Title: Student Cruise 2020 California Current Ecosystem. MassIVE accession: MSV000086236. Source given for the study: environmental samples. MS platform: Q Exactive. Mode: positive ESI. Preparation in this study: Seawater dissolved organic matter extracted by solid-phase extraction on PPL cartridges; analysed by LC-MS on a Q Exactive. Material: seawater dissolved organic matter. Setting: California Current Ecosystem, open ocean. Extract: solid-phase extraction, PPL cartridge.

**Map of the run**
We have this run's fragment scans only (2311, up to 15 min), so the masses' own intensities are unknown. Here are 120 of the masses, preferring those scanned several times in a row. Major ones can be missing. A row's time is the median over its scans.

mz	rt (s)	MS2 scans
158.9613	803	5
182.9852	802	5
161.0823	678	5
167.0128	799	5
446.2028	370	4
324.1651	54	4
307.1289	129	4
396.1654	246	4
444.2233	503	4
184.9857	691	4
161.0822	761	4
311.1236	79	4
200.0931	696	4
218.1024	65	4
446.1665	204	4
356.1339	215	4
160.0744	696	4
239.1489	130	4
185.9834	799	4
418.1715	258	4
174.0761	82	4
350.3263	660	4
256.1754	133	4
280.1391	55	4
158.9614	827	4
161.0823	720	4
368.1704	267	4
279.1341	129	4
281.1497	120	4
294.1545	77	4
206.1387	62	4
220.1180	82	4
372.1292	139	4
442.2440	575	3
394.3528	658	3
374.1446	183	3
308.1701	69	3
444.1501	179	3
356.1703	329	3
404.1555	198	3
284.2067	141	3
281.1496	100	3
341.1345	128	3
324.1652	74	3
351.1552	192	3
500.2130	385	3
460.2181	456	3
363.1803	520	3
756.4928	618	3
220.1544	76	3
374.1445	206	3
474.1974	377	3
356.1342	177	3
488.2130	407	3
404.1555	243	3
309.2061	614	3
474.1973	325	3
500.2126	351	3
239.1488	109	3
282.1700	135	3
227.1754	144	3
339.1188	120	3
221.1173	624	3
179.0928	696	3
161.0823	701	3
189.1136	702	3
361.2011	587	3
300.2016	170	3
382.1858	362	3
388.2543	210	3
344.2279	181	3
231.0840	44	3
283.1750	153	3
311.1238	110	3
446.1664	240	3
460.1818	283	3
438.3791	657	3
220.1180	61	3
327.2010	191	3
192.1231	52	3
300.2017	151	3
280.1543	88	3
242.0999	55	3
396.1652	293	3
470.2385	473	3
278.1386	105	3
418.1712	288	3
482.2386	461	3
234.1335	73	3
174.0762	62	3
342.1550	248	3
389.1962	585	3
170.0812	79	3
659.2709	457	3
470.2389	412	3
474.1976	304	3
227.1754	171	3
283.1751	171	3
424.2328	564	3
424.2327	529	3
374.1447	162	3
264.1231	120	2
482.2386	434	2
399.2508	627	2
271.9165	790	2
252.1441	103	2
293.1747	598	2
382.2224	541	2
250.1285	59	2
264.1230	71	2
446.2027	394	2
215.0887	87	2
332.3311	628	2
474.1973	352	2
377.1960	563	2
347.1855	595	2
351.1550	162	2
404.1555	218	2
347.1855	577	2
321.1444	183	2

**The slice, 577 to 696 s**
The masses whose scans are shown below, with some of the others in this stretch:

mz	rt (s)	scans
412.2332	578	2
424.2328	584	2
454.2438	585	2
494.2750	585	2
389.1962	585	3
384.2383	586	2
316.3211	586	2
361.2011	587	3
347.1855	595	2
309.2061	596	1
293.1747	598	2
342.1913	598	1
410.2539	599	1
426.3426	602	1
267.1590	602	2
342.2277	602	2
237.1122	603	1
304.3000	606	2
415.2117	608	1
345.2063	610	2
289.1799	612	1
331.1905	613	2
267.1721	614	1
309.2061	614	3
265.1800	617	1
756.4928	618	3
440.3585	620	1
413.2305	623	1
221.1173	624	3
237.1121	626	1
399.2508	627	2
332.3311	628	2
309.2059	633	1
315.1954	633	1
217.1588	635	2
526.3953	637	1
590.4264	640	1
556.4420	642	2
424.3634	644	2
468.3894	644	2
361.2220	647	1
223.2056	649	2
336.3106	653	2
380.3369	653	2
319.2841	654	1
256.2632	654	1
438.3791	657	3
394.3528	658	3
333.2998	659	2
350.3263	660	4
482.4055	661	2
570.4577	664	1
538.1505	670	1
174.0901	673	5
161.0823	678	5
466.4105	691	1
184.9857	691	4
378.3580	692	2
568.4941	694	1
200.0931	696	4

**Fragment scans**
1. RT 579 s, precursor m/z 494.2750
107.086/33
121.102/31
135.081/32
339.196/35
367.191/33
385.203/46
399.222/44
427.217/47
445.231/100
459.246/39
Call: Ion formula probably C26H40NO8+.
Annotated peaks: 107.086 C8H11+ | 121.102 C9H13+ | 135.081 C9H11O+ | 367.191 C23H27O4+ | 385.203 C23H29O5+

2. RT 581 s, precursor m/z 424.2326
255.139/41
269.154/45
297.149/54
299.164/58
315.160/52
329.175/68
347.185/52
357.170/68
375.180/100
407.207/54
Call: Ion C22H34NO7+, likely [M+NH4]+ of C22H30O7; structure open.

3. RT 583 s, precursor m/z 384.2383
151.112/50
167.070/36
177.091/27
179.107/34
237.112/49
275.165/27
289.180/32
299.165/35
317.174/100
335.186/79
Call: Ion C20H34NO6+, likely [M+NH4]+ of C20H30O6; structure open.
Annotated peaks: 151.112 C10H15O+ | 167.070 C9H11O3+ | 177.091 C11H13O2+ | 179.107 C11H15O2+ | 237.112 C13H17O4+ | 275.165 C17H23O3+ | 299.165 C19H23O3+ | 335.186 C19H27O5+

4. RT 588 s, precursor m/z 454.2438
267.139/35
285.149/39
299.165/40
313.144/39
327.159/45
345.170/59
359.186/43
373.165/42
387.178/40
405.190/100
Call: Ion C23H36NO8+, likely [M+NH4]+ of C23H32O8; structure open.
Annotated peaks: 327.159 C20H23O4+ | 345.170 C20H25O5+ | 359.186 C21H27O5+ | 373.165 C21H25O6+

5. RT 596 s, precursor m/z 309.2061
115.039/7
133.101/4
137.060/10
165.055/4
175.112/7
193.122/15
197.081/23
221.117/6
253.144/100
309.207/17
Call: Ion C18H29O4+, likely [M+H]+ of C18H28O4; structure open.
Annotated peaks: 115.039 C5H7O3+ | 133.101 C10H13+ | 137.060 C8H9O2+ | 165.055 C9H9O3+ | 175.112 C12H15O+ | 193.122 C12H17O2+ | 197.081 C10H13O4+ | 253.144 C14H21O4+ | 309.207 C18H29O4+ (precursor)

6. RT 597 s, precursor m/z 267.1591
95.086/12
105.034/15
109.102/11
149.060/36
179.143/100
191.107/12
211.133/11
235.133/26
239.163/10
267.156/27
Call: Ion C15H23O4+, likely [M+H]+ of C15H22O4; structure open. Likely class: Benzene and substituted derivatives.
Annotated peaks: 95.086 C7H11+ | 105.034 C7H5O+ | 109.102 C8H13+ | 149.060 C9H9O2+ | 179.143 C12H19O+ | 191.107 C12H15O2+ | 211.133 C12H19O3+
Chance of each structure for C15H22O4 [M+H]+: 2-(2-butoxyethoxy)ethyl benzoate, CCCCOCCOCCOC(=O)c1ccccc1 (0.26) | none of these (0.74)

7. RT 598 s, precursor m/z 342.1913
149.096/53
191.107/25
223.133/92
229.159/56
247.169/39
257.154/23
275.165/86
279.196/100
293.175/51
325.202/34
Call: Ion formula probably C17H28NO6+.
Annotated peaks: 149.096 C10H13O+ | 191.107 C12H15O2+ | 223.133 C13H19O3+ | 229.159 C16H21O+ | 247.169 C16H23O2+

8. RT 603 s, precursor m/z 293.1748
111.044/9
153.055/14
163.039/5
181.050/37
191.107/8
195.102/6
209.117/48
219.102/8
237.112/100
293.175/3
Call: Ion C17H25O4+, likely [M+H]+ of C17H24O4; structure open.
Annotated peaks: 111.044 C6H7O2+ | 153.055 C8H9O3+ | 163.039 C9H7O3+ | 181.050 C9H9O4+ | 191.107 C12H15O2+ | 195.102 C11H15O3+ | 209.117 C12H17O3+ | 219.102 C13H15O3+ | 237.112 C13H17O4+ | 293.175 C17H25O4+ (precursor)

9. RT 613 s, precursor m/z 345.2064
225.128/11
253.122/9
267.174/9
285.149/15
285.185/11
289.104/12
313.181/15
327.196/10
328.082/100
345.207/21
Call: The ion is C21H29O4+. Some main peaks are unassigned, so the spectrum may be mixed.

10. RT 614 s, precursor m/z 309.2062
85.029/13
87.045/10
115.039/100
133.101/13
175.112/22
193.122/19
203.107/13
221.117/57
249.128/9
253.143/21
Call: Ion C18H29O4+, likely [M+H]+ of C18H28O4; structure open.
Annotated peaks: 85.029 C4H5O2+ | 87.045 C4H7O2+ | 115.039 C5H7O3+ | 133.101 C10H13+ | 175.112 C12H15O+ | 193.122 C12H17O2+ | 221.117 C13H17O3+

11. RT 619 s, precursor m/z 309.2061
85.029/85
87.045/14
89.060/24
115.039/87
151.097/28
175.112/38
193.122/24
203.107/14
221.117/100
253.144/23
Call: Ion C18H29O4+, likely [M+H]+ of C18H28O4; structure open.
Annotated peaks: 85.029 C4H5O2+ | 87.045 C4H7O2+ | 115.039 C5H7O3+ | 151.097 C6H15O4+ | 175.112 C12H15O+ | 193.122 C12H17O2+ | 221.117 C13H17O3+ | 253.144 C14H21O4+

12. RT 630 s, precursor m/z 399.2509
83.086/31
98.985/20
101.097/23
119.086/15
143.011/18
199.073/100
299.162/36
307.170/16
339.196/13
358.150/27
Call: Tentatively Tri(butoxyethyl)phosphate, CCCCOCCOP(=O)(OCCOCCCC)OCCOCCCC (C18H39O7P, [M+H]+). Likely class: Organic phosphoric acids and derivatives.
Annotated peaks: 83.086 C6H11+ | 98.985 H4O4P+ | 101.097 C6H13O+ | 119.086 C9H11+ | 143.011 C2H8O5P+ | 199.073 C6H16O5P+
Chance of each structure for C18H39O7P [M+H]+: Tri(butoxyethyl)phosphate, CCCCOCCOP(=O)(OCCOCCCC)OCCOCCCC (0.60) | tris[1-(2-methylpropoxy)ethyl] phosphate, CC(C)COC(C)OP(=O)(OC(C)OCC(C)C)OC(C)OCC(C)C (0.10) | tris(3-hydroxyhexyl) phosphate, CCCC(O)CCOP(=O)(OCCC(O)CCC)OCCC(O)CCC (0.04) | none of these (0.26)

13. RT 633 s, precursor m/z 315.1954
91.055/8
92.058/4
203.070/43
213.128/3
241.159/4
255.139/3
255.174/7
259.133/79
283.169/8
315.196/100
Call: Ion C20H27O3+, likely [M+H]+ of C20H26O3; structure open.

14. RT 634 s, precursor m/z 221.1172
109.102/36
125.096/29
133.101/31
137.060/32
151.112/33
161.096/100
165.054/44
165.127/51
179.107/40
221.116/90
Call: Ion C13H17O3+, likely [M+H]+ of C13H16O3; structure open.
Annotated peaks: 109.102 C8H13+ | 125.096 C8H13O+ | 133.101 C10H13+ | 137.060 C8H9O2+ | 151.112 C10H15O+ | 161.096 C11H13O+ | 165.054 C9H9O3+ | 165.127 C11H17O+ | 179.107 C11H15O2+ | 221.116 C13H17O3+ (precursor)
Chance of each structure for C13H16O3 [M+H]+: CC(C)=CCOC(=O)Cc1ccc(O)cc1 (0.08) | tert-butyl 4-acetylbenzoate, CC(=O)c1ccc(C(=O)OC(C)(C)C)cc1 (0.04) | none of these (0.88)

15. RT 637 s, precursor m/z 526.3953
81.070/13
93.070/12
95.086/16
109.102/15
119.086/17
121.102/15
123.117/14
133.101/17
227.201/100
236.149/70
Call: By mass alone: 123.117 C9H15+, 121.102 C9H13+, 119.086 C9H11+, 109.102 C8H13+, 95.086 C7H11+, 93.070 C7H9+, 81.070 C6H9+.

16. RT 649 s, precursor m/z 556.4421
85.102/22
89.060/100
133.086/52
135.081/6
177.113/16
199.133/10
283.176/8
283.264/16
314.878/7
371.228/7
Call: [M+NH4]+ of C28H58O9; a weak lead is Octaethylene glycol monododecyl ether, CCCCCCCCCCCCOCCOCCOCCOCCOCCOCCOCCOCCO or something close to it. Likely class: Organooxygen compounds.
Annotated peaks: 85.102 C6H13+ | 89.060 C4H9O2+ | 133.086 C6H13O3+ | 135.081 C9H11O+ | 177.113 C8H17O4+ | 199.133 C11H19O3+ | 283.176 C12H27O7+ | 283.264 C18H35O2+

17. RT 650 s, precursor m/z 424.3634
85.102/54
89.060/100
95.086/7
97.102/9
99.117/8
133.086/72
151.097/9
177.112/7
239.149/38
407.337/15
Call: [M+NH4]+ of C22H46O6; a weak lead is Laureth-5, CCCCCCCCCCCCOCCOCCOCCOCCOCCO or something close to it. Likely class: Organooxygen compounds.
Annotated peaks: 85.102 C6H13+ | 95.086 C7H11+ | 97.102 C7H13+ | 99.117 C7H15+ | 151.097 C6H15O4+ | 239.149 C10H23O6+

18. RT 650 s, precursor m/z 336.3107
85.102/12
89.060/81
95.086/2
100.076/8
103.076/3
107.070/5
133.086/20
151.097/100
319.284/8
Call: [M+NH4]+ of C18H38O4; probably Triethylene Glycol Monododecyl Ether, CCCCCCCCCCCCOCCOCCOCCO or a near isomer. Likely class: Organooxygen compounds.
Annotated peaks: 85.102 C6H13+ | 107.070 C4H11O3+ | 151.097 C6H15O4+

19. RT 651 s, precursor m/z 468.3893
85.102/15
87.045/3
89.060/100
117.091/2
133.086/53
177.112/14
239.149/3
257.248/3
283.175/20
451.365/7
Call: Ion C24H54NO7+, likely [M+NH4]+ of C24H50O7; structure open. Likely class: Organooxygen compounds.
Annotated peaks: 85.102 C6H13+ | 451.365 C24H51O7+
Chance of each structure for C24H50O7 [M+NH4]+: Hexaethylene glycol monododecyl ether, CCCCCCCCCCCCOCCOCCOCCOCCOCCOCCO (0.35) | CCCCCCCCCCC(C)OCCOCCOCCOCCOCCOCCO (in silico) (0.05) | none of these (0.60)

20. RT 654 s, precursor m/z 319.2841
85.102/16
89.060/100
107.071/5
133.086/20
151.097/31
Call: Elutes with scan 18, and together they fit one molecule, C18H38O4, as [M+NH4]+ there and [M+H]+ here. C18H38O4, seen as [M+H]+. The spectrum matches Triethylene Glycol Monododecyl Ether, C(CCC)CCCCCCCCOCCOCCOCCO (MSI level 2). The spectrum does not place double bonds or branches.
Annotated peaks: 85.102 C6H13+ | 107.071 C4H11O3+ | 151.097 C6H15O4+

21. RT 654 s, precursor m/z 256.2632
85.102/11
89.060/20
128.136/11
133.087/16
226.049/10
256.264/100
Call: The ion is C16H34NO+. This scan alone may not settle the call.

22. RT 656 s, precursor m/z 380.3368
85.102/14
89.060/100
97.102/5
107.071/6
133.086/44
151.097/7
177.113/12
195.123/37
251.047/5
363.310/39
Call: [M+NH4]+ of C20H42O5; probably 3,6,9,12-Tetraoxatetracosan-1-ol, CCCCCCCCCCCCOCCOCCOCCOCCO or a near isomer. Likely class: Organooxygen compounds.
Annotated peaks: 85.102 C6H13+ | 97.102 C7H13+ | 107.071 C4H11O3+ | 151.097 C6H15O4+ | 195.123 C8H19O5+

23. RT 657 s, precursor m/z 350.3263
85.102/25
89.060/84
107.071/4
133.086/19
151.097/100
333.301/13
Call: [M+NH4]+ of C19H40O4; a weak lead is 2-[2-(2-tridecoxyethoxy)ethoxy]ethanol, CCCCCCCCCCCCCOCCOCCOCCO or something close to it. Likely class: Organooxygen compounds.
Annotated peaks: 85.102 C6H13+ | 107.071 C4H11O3+ | 151.097 C6H15O4+ | 333.301 C19H41O4+

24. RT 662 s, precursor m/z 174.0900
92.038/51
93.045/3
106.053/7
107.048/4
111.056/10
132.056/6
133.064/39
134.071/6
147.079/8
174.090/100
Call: Losses from the precursor: HCN to 147.079. By mass alone: 134.071 C7H8N3+, 132.056 C7H6N3+.

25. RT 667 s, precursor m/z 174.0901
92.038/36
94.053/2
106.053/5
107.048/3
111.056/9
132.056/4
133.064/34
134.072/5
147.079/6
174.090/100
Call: Losses from the precursor: HCN to 147.079. By mass alone: 134.072 C7H8N3+, 132.056 C7H6N3+.

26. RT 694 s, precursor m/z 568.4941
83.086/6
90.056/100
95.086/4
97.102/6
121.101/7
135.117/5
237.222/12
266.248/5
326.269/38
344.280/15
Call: Ion C34H66NO5+, likely [M+H]+ of C34H65NO5; structure open. Likely class: Carboxylic acids and derivatives.
Annotated peaks: 83.086 C6H11+ | 90.056 C3H8NO2+ | 95.086 C7H11+ | 97.102 C7H13+ | 121.101 C9H13+ | 135.117 C10H15+ | 237.222 C16H29O+ | 266.248 C17H32NO+ | 344.280 C19H38NO4+
Chance of each structure for C34H65NO5 [M+H]+: COC(=O)CNC(=O)CC(CCCCCCCCCCC(C)C)OC(=O)CCCCCCCCCCCC(C)C (in silico) (0.08) | CCCCCCCCCCCCCC(CC(=O)NCC(=O)OC)OC(=O)CCCCCCCCCCCC(C)C (in silico) (0.07) | none of these (0.85)

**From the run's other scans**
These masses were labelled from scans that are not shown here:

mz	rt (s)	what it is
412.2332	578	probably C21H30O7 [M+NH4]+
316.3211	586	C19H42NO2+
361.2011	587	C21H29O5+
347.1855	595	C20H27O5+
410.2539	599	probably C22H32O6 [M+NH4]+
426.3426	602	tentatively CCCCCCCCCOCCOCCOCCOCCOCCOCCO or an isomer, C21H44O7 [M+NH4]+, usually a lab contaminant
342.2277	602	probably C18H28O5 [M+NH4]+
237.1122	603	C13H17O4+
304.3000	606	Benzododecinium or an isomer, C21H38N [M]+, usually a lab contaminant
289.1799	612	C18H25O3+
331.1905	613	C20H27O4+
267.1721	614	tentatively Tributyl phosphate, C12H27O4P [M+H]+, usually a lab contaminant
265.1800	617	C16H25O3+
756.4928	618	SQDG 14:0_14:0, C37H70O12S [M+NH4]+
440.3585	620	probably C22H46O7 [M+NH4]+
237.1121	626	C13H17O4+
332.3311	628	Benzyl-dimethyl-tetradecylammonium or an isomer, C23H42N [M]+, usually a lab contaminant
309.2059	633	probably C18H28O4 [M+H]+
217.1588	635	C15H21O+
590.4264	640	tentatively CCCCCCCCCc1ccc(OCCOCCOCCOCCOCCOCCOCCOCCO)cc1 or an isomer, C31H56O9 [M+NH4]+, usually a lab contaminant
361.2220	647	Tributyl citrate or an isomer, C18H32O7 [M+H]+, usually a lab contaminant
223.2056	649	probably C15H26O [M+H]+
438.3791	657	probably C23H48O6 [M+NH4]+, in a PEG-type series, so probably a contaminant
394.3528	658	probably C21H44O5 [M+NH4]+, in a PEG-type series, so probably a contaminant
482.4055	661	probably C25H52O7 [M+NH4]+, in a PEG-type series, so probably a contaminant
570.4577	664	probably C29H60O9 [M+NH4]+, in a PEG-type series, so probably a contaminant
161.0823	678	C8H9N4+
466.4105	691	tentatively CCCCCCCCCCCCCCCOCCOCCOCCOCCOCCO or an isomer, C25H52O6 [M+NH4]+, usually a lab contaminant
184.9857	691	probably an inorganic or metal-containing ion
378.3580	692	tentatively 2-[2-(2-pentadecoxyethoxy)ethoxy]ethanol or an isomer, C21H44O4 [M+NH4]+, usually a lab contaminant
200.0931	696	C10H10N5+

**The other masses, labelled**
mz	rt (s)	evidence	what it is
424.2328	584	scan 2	probably C22H30O7 [M+NH4]+
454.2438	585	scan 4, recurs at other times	probably C23H32O8 [M+NH4]+ (perhaps background, or a peak's tail)
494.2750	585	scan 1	tentatively C26H40NO8+
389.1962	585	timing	probably [M+H-H2O]+ of the molecule that gives 424.2328 (C22H30O7)
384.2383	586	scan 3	probably C20H30O6 [M+NH4]+
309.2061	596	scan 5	probably C18H28O4 [M+H]+
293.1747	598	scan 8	probably C17H24O4 [M+H]+
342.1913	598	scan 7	tentatively C17H28NO6+
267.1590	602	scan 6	probably C15H22O4 [M+H]+
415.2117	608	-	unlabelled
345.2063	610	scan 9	probably C21H29O4+ (the spectrum may be mixed)
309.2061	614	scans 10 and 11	probably C18H28O4 [M+H]+
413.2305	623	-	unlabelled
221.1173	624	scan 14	probably C13H16O3 [M+H]+
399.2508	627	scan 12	tentatively Tri(butoxyethyl)phosphate, C18H39O7P [M+H]+, usually a lab contaminant
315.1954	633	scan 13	probably C20H26O3 [M+H]+
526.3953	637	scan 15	unlabelled
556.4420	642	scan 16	tentatively Octaethylene glycol monododecyl ether or an isomer, C28H58O9 [M+NH4]+, usually a lab contaminant
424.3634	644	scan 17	tentatively Laureth-5 or an isomer, C22H46O6 [M+NH4]+, usually a lab contaminant
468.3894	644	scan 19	probably C24H50O7 [M+NH4]+, in a PEG-type series, so probably a contaminant
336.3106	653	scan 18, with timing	probably [M+NH4]+ of the molecule that gives 319.2841 (putatively Triethylene Glycol Monododecyl Ether or an isomer), usually a lab contaminant
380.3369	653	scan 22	likely 3,6,9,12-Tetraoxatetracosan-1-ol or an isomer, C20H42O5 [M+NH4]+, usually a lab contaminant
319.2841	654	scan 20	putatively Triethylene Glycol Monododecyl Ether or an isomer, C18H38O4 [M+H]+, usually a lab contaminant
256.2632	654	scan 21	probably C16H34NO+
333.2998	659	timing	probably [M+H]+ of the molecule that gives 350.3263 (tentatively 2-[2-(2-tridecoxyethoxy)ethoxy]ethanol or an isomer), usually a lab contaminant
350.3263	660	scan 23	tentatively 2-[2-(2-tridecoxyethoxy)ethoxy]ethanol or an isomer, C19H40O4 [M+NH4]+, usually a lab contaminant
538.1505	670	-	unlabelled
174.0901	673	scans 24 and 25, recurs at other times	unlabelled (perhaps background, or a peak's tail)
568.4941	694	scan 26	probably C34H65NO5 [M+H]+

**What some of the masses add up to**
- At 584 s, 2 masses probably come from one molecule, C22H30O7: 424.2328 [M+NH4]+ and 389.1962 [M+H-H2O]+.
- At 654 s, 2 masses probably come from one molecule, putatively Triethylene Glycol Monododecyl Ether or an isomer (C18H38O4), usually a lab contaminant: 319.2841 [M+H]+ and 336.3106 [M+NH4]+.
- At 660 s, 2 masses probably come from one molecule, tentatively 2-[2-(2-tridecoxyethoxy)ethoxy]ethanol or an isomer (C19H40O4), usually a lab contaminant: 350.3263 [M+NH4]+ and 333.2998 [M+H]+.